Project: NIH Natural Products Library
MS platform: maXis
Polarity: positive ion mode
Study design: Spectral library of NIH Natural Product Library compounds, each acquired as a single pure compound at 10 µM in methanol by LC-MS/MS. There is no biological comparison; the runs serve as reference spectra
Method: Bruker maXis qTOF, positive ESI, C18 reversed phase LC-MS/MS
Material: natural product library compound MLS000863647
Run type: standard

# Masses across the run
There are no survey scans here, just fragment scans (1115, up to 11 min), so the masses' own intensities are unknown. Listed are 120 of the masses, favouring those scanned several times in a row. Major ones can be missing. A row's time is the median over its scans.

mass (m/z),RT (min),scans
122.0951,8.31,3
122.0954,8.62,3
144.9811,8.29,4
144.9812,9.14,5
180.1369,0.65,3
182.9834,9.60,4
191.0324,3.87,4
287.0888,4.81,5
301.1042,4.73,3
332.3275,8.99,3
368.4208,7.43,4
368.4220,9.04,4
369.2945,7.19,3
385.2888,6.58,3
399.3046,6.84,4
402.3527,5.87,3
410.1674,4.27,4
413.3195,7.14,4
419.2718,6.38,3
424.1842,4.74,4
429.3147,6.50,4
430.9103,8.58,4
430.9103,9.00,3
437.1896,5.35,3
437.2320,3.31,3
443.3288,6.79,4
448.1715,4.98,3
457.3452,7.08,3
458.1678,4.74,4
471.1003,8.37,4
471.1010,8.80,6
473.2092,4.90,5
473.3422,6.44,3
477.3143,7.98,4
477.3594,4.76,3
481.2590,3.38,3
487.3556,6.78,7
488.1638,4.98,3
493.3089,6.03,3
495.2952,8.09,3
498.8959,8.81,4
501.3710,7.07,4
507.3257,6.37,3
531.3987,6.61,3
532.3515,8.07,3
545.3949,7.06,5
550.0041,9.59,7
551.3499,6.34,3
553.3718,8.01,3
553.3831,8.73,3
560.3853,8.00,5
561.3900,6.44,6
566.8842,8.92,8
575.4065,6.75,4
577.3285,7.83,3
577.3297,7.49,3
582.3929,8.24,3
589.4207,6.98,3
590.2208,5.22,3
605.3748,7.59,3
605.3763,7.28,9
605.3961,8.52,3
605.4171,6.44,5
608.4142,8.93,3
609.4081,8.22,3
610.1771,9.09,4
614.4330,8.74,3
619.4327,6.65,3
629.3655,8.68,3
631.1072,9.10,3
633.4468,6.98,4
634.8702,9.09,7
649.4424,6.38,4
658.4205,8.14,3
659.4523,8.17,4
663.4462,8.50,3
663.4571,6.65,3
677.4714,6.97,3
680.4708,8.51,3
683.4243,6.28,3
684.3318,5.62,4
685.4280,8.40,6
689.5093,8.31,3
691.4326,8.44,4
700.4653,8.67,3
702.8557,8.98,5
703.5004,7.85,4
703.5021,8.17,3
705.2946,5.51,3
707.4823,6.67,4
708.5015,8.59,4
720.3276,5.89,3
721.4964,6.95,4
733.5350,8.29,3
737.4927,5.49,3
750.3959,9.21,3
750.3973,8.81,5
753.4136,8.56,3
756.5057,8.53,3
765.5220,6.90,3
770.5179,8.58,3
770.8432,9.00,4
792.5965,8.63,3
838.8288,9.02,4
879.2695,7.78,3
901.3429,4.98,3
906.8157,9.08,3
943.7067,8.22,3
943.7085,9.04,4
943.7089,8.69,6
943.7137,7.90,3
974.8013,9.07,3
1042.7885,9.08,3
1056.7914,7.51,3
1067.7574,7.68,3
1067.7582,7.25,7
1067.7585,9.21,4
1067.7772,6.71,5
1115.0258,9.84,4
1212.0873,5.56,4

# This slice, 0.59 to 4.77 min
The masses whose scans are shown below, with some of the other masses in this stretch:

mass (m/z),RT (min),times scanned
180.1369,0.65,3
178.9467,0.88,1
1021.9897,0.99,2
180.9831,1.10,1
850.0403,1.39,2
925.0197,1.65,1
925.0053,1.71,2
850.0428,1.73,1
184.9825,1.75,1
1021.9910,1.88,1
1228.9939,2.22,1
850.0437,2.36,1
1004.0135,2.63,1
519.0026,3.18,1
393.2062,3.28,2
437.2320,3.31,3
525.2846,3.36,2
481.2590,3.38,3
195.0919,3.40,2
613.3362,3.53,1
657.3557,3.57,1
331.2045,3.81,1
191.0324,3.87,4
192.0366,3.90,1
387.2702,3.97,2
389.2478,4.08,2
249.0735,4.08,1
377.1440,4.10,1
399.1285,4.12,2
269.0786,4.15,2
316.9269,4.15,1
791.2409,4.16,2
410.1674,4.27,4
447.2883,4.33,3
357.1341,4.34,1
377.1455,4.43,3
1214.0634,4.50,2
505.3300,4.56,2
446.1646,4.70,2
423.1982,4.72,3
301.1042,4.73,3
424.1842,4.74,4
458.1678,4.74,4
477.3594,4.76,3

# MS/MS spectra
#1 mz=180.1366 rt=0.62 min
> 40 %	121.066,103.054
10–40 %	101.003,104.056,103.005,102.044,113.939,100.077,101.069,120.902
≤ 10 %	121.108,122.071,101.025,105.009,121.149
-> Fragment formulas: 121.066 C8H9O+, 103.054 C8H7+, 100.077 C5H10NO+. Composition C11H18NO+; not identified further. Confidence 0.94.

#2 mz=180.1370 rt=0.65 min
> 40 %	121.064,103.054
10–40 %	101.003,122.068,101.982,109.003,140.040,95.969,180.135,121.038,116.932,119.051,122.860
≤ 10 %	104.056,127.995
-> Precursor loses C3H9N to 121.064. Composition C11H18NO+; not identified further. A better scan would help confirm this. Confidence 0.92.

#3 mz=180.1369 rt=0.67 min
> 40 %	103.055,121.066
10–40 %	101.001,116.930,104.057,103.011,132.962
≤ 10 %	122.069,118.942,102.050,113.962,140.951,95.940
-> Composition C11H18NO+; not identified further. A better scan would help confirm this. Confidence 0.92.

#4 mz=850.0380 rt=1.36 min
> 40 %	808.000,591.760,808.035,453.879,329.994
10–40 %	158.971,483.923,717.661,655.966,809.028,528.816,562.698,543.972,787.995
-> Precursor loses C2H2O to 808.035, C3H6 to 808.000. Formula: undetermined. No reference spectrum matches.

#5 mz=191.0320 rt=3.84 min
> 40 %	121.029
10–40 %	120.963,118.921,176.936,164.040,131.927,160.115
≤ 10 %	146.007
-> Best ion formula, uncertain: C10H7O4+. A better scan would help confirm this. Much of the strong signal is not assigned to this ion.

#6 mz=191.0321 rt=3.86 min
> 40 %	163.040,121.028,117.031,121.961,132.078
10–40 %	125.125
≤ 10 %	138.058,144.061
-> Precursor loses C2H2O3 to 117.031. Fragment formulas: 163.040 C9H7O3+, 121.028 C7H5O2+. Best ion formula, uncertain: C10H7O4+. Confidence 0.51.
Ranked candidates for C10H6O4 [M+H]+: 2,8-dihydroxy-1,4-naphthoquinone, O=C1C=C(O)c2cccc(O)c2C1=O 20% | none of these 80%

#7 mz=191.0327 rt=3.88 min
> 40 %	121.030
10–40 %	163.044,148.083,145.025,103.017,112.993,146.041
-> Ion C10H7O4+, likely [M+H]+ of C10H6O4; structure open. Confidence 0.74.
Ranked candidates for C10H6O4 [M+H]+: 5,8-Dihydroxy-1,4-naphthoquinone, O=C1C=CC(=O)c2c(O)ccc(O)c21 35% | none of these 65%

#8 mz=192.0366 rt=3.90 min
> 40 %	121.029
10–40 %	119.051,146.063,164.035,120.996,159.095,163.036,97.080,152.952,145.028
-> Best ion formula, uncertain: C10H7O4+. What was isolated is the M+1 isotope of that ion.

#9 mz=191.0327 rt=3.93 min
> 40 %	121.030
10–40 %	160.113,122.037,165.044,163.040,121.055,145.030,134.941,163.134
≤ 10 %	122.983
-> Precursor loses CO to 163.040. Peaks explained: 163.040 C9H7O3+, 145.030 C9H5O2+, 121.030 C7H5O2+. Best ion formula, uncertain: C10H7O4+. Confidence 0.74.
Ranked candidates for C10H6O4 [M+H]+: 4,7-dihydroxynaphthalene-1,2-dione, O=C1C=C(O)c2ccc(O)cc2C1=O 12% | 2-(4-oxopyran-2-yl)pyran-4-one, O=c1ccoc(-c2cc(=O)cco2)c1 4% | none of these 84%

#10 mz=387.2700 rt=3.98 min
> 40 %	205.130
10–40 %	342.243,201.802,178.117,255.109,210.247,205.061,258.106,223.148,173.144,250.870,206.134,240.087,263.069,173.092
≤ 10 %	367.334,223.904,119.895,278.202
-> Composition C20H36N4NaO2+; not identified further. A better scan would help confirm this.

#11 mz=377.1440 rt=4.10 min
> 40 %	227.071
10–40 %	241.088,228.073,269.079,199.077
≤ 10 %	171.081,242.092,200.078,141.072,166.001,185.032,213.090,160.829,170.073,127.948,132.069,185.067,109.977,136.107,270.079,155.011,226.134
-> Ranked ion formulas (unconfirmed): C17H21N4O6+, score 0.19. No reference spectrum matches.

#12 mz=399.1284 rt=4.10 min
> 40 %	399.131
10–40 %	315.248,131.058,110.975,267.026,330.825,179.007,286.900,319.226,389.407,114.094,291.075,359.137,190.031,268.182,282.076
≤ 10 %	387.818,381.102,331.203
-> Best ion formula, uncertain: C22H20N2NaO4+. This ion alone may not settle the call.

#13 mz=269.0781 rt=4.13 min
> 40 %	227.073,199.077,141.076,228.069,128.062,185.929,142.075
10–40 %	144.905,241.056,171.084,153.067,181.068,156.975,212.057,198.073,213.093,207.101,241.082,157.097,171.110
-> Composition C14H14NaO4+; not identified further. This ion alone may not settle the call. Much of the strong signal is not assigned to this ion.

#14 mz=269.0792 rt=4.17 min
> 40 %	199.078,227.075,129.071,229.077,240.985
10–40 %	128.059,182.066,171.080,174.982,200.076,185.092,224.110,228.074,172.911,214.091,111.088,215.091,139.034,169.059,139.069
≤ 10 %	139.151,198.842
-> Composition C14H14NaO4+; not identified further. This ion alone may not settle the call. Much of the strong signal is not assigned to this ion.

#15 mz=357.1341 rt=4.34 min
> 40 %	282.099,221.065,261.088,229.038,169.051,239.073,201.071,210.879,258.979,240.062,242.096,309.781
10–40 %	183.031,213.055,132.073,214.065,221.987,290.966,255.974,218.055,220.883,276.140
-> Composition C20H21O6+; not identified further. A better scan would help confirm this. Much of the strong signal is not assigned to this ion.

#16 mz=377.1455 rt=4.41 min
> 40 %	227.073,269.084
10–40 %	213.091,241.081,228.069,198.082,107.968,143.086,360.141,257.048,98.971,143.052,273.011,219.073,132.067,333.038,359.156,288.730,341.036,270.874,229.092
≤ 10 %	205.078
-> Peaks explained: 269.084 C16H13O4+, 213.091 C14H13O2+. [M+H]+ of C22H20N2O4; probably Cc1coc2cc3oc(=O)c(CCC(=O)NCc4ccccn4)c(C)c3cc12 or a near isomer. Confidence 0.74. Class: Coumarins and derivatives.
Ranked candidates for C22H20N2O4 [M+H]+: Cc1coc2cc3oc(=O)c(CCC(=O)NCc4ccccn4)c(C)c3cc12 43% | Cc1coc2cc3oc(=O)c(CCC(=O)NCc4ccncc4)c(C)c3cc12 6% | Cc1coc2cc3oc(=O)c(CCC(=O)NCc4cccnc4)c(C)c3cc12 5% | none of these 46%

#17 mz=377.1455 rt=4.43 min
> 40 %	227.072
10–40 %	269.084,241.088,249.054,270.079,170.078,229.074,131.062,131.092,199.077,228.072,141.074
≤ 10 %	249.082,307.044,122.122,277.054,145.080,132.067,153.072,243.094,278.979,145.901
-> [M+H]+ of C22H20N2O4; a weak lead is Cc1coc2cc3oc(=O)c(CCC(=O)NCc4ccccn4)c(C)c3cc12 or something close to it. A better scan would help confirm this. Confidence 0.68.
Ranked candidates for C22H20N2O4 [M+H]+: Cc1coc2cc3oc(=O)c(CCC(=O)NCc4ccccn4)c(C)c3cc12 39% | Cc1coc2cc3oc(=O)c(CCC(=O)NCc4ccncc4)c(C)c3cc12 9% | Cc1coc2cc3oc(=O)c(CCC(=O)NCc4cccnc4)c(C)c3cc12 8% | none of these 44%

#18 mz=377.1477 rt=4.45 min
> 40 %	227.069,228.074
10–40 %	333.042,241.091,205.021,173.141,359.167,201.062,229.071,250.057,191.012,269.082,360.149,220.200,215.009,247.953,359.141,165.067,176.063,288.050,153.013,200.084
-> Precursor loses H2O to 359.141. Assigned product ions: 359.141 C22H19N2O3+, 269.082 C16H13O4+, 227.069 C14H11O3+, 165.067 C8H9N2O2+. [M+H]+ of C22H20N2O4; probably Cc1coc2cc3oc(=O)c(CCC(=O)NCc4ccccn4)c(C)c3cc12 or a near isomer. Much of the strong signal is not assigned to this ion.

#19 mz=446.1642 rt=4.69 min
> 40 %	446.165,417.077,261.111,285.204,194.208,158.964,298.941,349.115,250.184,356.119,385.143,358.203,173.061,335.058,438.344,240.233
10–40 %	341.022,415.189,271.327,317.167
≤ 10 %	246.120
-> Best ion formula, uncertain: C23H25N3NaO5+. This ion alone may not settle the call.

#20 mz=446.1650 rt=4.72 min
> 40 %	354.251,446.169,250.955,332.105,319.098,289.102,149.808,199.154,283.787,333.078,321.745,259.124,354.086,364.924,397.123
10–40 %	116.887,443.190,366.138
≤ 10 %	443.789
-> Best ion formula, uncertain: C23H25N3NaO5+. This ion alone may not settle the call.

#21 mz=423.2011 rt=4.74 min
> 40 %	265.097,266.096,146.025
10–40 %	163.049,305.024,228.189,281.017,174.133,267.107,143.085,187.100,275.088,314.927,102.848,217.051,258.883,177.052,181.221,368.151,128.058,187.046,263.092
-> Ranked ion formulas (unconfirmed): C23H27N4O4+, score 0.12. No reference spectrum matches.

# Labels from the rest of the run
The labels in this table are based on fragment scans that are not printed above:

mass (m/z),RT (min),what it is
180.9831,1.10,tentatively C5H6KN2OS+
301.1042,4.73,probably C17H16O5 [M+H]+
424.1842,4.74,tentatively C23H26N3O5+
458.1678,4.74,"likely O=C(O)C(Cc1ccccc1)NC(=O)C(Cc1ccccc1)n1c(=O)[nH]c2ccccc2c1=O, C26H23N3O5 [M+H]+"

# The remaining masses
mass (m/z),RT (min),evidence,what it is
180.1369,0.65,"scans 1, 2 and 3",C11H18NO+
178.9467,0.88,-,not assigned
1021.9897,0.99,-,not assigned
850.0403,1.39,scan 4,not assigned
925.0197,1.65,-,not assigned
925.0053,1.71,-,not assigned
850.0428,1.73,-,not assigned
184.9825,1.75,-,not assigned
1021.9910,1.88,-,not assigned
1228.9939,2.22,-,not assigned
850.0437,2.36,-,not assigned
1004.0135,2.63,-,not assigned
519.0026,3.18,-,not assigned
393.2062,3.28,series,"probably an ethoxylated polymer, one of a series 44.026 Da apart in neutral mass"
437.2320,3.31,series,"probably an ethoxylated polymer, one of a series 44.026 Da apart in neutral mass"
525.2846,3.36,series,"probably an ethoxylated polymer, one of a series 44.026 Da apart in neutral mass"
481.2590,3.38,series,"probably an ethoxylated polymer, one of a series 44.026 Da apart in neutral mass"
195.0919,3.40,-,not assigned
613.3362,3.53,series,"probably an ethoxylated polymer, one of a series 44.026 Da apart in neutral mass"
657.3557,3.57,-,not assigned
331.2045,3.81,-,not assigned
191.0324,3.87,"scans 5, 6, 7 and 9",probably C10H6O4 [M+H]+
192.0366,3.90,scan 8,perhaps an isotope peak of C10H7O4+
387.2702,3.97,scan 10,probably C20H36N4NaO2+
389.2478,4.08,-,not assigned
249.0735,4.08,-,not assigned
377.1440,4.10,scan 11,not assigned
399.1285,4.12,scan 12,tentatively C22H20N2NaO4+
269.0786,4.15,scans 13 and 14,probably C14H14NaO4+ (the spectrum may be mixed)
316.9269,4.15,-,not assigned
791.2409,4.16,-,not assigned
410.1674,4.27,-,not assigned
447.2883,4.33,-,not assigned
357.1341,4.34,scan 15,probably C20H21O6+ (the spectrum may be mixed)
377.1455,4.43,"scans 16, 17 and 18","likely Cc1coc2cc3oc(=O)c(CCC(=O)NCc4ccccn4)c(C)c3cc12 or an isomer, C22H20N2O4 [M+H]+"
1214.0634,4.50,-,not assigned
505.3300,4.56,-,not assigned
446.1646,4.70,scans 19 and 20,tentatively C23H25N3NaO5+
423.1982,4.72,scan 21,not assigned
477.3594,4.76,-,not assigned